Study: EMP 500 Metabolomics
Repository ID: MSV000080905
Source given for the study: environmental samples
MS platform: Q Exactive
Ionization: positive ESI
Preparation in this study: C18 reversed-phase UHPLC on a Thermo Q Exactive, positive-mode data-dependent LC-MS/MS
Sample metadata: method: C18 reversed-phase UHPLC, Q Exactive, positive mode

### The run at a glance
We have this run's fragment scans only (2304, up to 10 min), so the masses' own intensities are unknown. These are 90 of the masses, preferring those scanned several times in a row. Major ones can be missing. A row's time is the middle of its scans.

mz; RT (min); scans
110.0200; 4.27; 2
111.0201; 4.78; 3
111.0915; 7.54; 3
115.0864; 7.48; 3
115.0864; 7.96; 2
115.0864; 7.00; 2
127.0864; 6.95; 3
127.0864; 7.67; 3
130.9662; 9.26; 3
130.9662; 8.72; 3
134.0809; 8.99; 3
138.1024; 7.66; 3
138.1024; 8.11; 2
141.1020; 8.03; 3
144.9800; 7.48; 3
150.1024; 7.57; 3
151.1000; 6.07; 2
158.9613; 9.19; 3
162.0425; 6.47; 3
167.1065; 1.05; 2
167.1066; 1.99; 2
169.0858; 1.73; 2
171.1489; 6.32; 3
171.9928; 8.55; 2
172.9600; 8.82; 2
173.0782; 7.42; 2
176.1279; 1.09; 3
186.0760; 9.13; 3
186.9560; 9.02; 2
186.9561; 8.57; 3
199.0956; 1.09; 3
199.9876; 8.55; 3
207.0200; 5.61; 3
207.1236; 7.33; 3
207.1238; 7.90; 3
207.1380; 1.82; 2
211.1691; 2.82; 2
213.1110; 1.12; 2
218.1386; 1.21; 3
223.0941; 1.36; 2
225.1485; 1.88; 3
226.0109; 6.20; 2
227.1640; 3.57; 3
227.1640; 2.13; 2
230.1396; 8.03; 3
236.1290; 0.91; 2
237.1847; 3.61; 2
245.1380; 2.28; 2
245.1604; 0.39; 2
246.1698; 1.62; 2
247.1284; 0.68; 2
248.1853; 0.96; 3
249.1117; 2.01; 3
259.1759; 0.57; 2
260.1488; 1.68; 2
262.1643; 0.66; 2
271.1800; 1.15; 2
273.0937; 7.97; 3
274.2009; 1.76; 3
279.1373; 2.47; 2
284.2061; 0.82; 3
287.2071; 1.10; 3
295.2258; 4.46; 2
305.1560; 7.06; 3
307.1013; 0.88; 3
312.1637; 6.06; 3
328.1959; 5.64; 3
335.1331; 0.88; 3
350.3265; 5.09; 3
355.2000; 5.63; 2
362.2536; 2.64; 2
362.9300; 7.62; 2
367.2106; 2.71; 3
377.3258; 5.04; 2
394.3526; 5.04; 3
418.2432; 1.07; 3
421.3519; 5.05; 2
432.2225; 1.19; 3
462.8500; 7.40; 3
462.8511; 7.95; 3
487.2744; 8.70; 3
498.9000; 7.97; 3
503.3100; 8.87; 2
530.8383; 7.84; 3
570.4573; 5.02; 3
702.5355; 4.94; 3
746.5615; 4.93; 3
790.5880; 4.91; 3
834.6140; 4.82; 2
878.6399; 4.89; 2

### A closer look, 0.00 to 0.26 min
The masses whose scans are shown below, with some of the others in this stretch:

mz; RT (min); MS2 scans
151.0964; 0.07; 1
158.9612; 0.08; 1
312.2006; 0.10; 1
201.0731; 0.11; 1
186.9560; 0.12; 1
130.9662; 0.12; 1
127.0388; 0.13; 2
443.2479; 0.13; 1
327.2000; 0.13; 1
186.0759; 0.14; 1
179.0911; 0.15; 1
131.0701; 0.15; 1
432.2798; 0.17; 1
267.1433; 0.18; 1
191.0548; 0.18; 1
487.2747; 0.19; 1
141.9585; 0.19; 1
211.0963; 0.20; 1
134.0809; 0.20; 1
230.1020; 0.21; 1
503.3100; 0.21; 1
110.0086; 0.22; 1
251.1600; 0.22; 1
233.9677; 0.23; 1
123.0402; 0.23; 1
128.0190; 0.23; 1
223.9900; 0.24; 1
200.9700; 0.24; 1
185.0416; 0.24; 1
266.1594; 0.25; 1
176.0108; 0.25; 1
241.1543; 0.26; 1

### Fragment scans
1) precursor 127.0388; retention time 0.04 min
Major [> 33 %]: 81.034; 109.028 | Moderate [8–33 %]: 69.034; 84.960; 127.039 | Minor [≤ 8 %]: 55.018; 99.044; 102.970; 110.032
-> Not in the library, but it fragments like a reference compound (Cc1cc(O)c(C)o1) offset by +13.9793 = +O -H2. Likely C6H6O3, observed as [M+H]+. Treat the relationship as a lead only.
Assigned peaks:
- 55.018: C3H3O+ (C3H4O2 lost)
- 69.034: C4H5O+ (C2H2O2 lost)
- 81.034: C5H5O+ (CH2O2 lost)
- 99.044: C5H7O2+ (CO lost)
- 109.028: C6H5O2+ (H2O lost)
- 127.039: C6H7O3+ precursor

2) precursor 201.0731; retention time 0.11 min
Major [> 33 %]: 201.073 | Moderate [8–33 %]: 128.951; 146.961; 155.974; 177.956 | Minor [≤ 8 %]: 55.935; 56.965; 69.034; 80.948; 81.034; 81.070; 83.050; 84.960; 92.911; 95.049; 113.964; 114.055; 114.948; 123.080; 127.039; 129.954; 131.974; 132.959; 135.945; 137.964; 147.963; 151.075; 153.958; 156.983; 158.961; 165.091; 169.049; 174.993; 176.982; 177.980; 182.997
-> Reads as inorganic or metal-containing ion. Confidence 0.80.

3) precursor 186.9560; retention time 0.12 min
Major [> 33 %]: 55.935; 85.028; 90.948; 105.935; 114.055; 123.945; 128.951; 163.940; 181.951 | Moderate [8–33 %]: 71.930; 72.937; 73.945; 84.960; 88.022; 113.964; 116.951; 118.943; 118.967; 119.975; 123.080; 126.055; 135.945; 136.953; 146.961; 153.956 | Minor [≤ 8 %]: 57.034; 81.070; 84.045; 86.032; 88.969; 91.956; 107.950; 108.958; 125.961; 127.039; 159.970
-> Reads as inorganic or metal-containing ion. Confidence 0.80.

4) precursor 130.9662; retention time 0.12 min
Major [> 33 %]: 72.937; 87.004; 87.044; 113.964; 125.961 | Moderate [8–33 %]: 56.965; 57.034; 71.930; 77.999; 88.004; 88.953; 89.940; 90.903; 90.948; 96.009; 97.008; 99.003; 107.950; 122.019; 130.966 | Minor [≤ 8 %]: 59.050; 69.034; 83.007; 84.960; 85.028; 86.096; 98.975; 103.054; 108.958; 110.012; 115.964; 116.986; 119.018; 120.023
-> Likely iron adduct ion: FeC2H5NO2+. Confidence 0.97.

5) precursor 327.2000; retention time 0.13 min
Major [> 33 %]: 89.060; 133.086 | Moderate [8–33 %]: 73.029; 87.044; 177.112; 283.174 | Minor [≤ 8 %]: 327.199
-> [M+H]+ of C14H30O8, probably heptaethylene glycol, OCCOCCOCCOCCOCCOCCOCCO. Confidence 0.74. Likely class: Organooxygen compounds.
Chance of each structure for C14H30O8 [M+H]+:
- heptaethylene glycol, OCCOCCOCCOCCOCCOCCOCCO: 0.74
- other: 0.26
Assigned peaks:
- 73.029: C3H5O2+
- 87.044: C4H7O2+
- 89.060: C4H9O2+ (piece *CCOCCO)
- 133.086: C6H13O3+ (piece *CCOCCOCCO)
- 177.112: C8H17O4+ (piece *CCOCCOCCOCCO)
- 283.174: C12H27O7+ (C2H4O lost)
- 327.199: C14H31O8+ precursor

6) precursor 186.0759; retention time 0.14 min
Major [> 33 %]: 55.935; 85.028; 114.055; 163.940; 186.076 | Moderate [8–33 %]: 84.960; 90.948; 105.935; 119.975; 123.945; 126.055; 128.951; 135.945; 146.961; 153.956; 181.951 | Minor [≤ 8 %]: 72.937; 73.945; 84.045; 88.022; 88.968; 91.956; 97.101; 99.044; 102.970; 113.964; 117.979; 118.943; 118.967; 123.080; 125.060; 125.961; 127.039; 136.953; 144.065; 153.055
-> Ion formula C8H12NO4+; adduct and structure open. This scan alone may not settle the call. Much of the strong signal is not assigned to this ion.

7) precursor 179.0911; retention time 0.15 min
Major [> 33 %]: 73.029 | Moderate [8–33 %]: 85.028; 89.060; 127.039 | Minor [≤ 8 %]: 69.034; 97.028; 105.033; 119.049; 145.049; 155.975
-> Likely formula C7H14O5 ([M+H]+, ion C7H15O5+). This scan alone may not settle the call. Confidence 0.77.
Chance of each structure for C7H14O5 [M+H]+:
- 2-ethoxyoxane-3,4,5-triol, CCOC1OCC(O)C(O)C1O: 0.16
- 5,6-dimethoxyoxane-3,4-diol, COC1OCC(O)C(O)C1OC: 0.04
- other: 0.80
Assigned peaks:
- 73.029: C3H5O2+
- 85.028: C4H5O2+
- 89.060: C4H9O2+ (C3H6O3 lost)
- 97.028: C5H5O2+
- 127.039: C6H7O3+
- 145.049: C6H9O4+

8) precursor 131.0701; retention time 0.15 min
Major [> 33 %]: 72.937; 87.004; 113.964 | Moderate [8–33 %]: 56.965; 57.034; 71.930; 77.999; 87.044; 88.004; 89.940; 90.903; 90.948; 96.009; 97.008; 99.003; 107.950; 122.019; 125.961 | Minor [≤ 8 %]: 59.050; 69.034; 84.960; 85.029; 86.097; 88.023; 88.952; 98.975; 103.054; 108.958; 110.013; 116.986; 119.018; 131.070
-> Tentative composition C6H11O3+. This scan alone may not settle the call. Much of the strong signal is not assigned to this ion.

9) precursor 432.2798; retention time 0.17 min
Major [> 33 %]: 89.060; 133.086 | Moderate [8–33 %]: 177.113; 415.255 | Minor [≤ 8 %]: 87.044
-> [M+NH4]+ of C18H38O10, probably Nonaethylene glycol, OCCOCCOCCOCCOCCOCCOCCOCCOCCO. Confidence 0.88. Likely class: Organooxygen compounds.
Chance of each structure for C18H38O10 [M+NH4]+:
- Nonaethylene glycol, OCCOCCOCCOCCOCCOCCOCCOCCOCCO: 0.88
- other: 0.12
Assigned peaks:
- 89.060: C4H9O2+ (piece *CCOCCO)
- 133.086: C6H13O3+ (piece *CCOCCOCCO)
- 177.113: C8H17O4+ (piece *CCOCCOCCOCCO)
- 415.255: C18H39O10+ (NH3 lost)

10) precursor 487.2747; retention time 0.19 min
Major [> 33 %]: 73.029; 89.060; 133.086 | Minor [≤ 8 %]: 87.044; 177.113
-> Tentative composition C21H43O12+. Confidence 0.54.
Chance of each structure for C21H42O12 [M+H]+:
- O=COCCOCCOCCOCCOCCOCCOCCOCCOCCOCCO (in silico): 0.14
- other: 0.86
Assigned peaks:
- 73.029: C3H5O2+
- 89.060: C4H9O2+
- 133.086: C6H13O3+
- 177.113: C8H17O4+

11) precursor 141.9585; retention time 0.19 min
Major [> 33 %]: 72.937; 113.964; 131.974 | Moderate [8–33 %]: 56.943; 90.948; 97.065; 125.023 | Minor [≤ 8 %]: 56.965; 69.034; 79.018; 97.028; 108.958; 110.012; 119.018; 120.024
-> Reads as inorganic or metal-containing ion. Confidence 0.80.

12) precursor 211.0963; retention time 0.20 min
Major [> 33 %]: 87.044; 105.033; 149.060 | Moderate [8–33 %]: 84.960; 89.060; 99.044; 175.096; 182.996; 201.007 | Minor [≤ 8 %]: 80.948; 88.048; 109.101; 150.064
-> Tentatively 2-(2-Hydroxyethoxy)ethyl benzoate, O=C(OCCOCCO)c1ccccc1 or a related isomer (C11H14O4, [M+H]+). Confidence 0.52. Likely class: Benzene and substituted derivatives.
Chance of each structure for C11H14O4 [M+H]+:
- 2-(2-Hydroxyethoxy)ethyl benzoate, O=C(OCCOCCO)c1ccccc1: 0.42
- other: 0.58
Assigned peaks:
- 87.044: C4H7O2+
- 89.060: C4H9O2+
- 99.044: C5H7O2+
- 105.033: C7H5O+
- 109.101: C8H13+
- 149.060: C9H9O2+ (C2H6O2 lost)

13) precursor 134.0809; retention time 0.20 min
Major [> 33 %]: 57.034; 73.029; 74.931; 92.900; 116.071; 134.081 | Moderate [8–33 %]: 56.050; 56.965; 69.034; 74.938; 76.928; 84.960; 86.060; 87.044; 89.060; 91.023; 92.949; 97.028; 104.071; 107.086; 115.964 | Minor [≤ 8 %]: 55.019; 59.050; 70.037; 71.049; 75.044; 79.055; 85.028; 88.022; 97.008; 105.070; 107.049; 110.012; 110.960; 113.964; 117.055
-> Ion formula C5H12NO3+; adduct and structure open.

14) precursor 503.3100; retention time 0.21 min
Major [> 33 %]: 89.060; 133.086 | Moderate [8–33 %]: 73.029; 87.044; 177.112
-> By mass alone: 133.086 C6H13O3+, 89.060 C4H9O2+, 87.044 C4H7O2+, 73.029 C3H5O2+. Tentative formulas, best first: C28H43N2O6+, score 0.32. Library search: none.

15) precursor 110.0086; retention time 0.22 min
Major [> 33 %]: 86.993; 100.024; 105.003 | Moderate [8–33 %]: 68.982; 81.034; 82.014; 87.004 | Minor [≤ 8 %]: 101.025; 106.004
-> Likely magnesium adduct ion: MgC3H4NO2+. Confidence 0.96.

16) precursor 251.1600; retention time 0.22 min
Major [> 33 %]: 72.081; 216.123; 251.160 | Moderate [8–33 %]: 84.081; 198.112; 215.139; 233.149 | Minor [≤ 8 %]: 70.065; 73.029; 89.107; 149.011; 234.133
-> Likely formula C10H22N2O5 ([M+H]+, ion C10H23N2O5+). Confidence 0.99. Likely class: Organooxygen compounds.
Chance of each structure for C10H22N2O5 [M+H]+:
- NCCCCNCC(=O)C(O)C(O)C(O)CO (in silico): 0.05
- NCCCCNC1C(O)OC(CO)C(O)C1O (in silico): 0.04
- NCCCCNCC1(O)OC(CO)C(O)C1O (in silico): 0.04
- NCCCCNC(C=O)C(O)C(O)C(O)CO (in silico): 0.03
- other: 0.84
Assigned peaks:
- 70.065: C4H8N+
- 72.081: C4H10N+
- 84.081: C5H10N+
- 89.107: C4H13N2+
- 198.112: C10H16NO3+ (2 H2O + NH3 lost)
- 215.139: C10H19N2O3+ (2 H2O lost)
- 216.123: C10H18NO4+ (H2O + NH3 lost)
- 233.149: C10H21N2O4+ (H2O lost)
- 234.133: C10H20NO5+ (NH3 lost)
- 251.160: C10H23N2O5+ precursor

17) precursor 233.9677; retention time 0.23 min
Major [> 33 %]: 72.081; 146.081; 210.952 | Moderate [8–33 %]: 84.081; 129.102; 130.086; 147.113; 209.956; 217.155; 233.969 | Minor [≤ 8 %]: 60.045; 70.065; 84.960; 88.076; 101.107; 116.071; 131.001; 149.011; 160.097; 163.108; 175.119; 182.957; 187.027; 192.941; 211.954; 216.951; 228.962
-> Reads as inorganic or metal-containing ion. This scan alone may not settle the call. Confidence 0.78.

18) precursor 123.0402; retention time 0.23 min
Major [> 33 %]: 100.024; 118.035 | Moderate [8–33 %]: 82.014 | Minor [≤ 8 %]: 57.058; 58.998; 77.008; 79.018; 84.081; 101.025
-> Likely magnesium adduct ion: MgC4H7N2O+. Confidence 0.60.

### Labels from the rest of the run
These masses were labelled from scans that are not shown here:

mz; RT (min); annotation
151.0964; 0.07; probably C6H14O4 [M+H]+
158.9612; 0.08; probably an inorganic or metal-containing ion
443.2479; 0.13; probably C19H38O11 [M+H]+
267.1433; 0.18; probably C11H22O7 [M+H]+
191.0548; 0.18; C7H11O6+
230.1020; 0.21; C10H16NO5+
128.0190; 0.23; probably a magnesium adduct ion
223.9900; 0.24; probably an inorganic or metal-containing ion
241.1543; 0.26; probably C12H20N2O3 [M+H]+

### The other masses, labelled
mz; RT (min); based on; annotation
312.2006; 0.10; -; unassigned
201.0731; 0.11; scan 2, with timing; probably [M+Na]+ of the molecule that gives 179.0911 (C7H14O5)
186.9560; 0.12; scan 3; probably an inorganic or metal-containing ion
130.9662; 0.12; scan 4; probably an iron adduct ion
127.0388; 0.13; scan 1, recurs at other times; probably C6H6O3 [M+H]+ (perhaps background, or a peak's tail)
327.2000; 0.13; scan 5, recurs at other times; likely heptaethylene glycol, C14H30O8 [M+H]+, usually a lab contaminant (perhaps background, or a peak's tail)
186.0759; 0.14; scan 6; probably C8H12NO4+ (the spectrum may be mixed)
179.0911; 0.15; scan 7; probably C7H14O5 [M+H]+
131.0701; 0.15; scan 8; tentatively C6H11O3+ (the spectrum may be mixed)
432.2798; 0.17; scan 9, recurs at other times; likely Nonaethylene glycol, C18H38O10 [M+NH4]+, usually a lab contaminant (perhaps background, or a peak's tail)
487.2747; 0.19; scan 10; tentatively C21H43O12+
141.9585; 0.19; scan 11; probably an inorganic or metal-containing ion
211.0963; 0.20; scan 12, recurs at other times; tentatively 2-(2-Hydroxyethoxy)ethyl benzoate or an isomer, C11H14O4 [M+H]+, usually a lab contaminant (perhaps background, or a peak's tail)
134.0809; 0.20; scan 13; probably C5H12NO3+
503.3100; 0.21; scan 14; unassigned
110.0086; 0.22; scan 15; probably a magnesium adduct ion
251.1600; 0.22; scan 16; probably C10H22N2O5 [M+H]+
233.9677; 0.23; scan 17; probably an inorganic or metal-containing ion
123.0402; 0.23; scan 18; probably a magnesium adduct ion
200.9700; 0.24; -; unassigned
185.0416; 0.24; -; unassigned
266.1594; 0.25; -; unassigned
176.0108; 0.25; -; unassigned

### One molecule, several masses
- At 0.15 min, 2 masses probably come from one molecule, C7H14O5: 179.0911 [M+H]+ and 201.0731 [M+Na]+.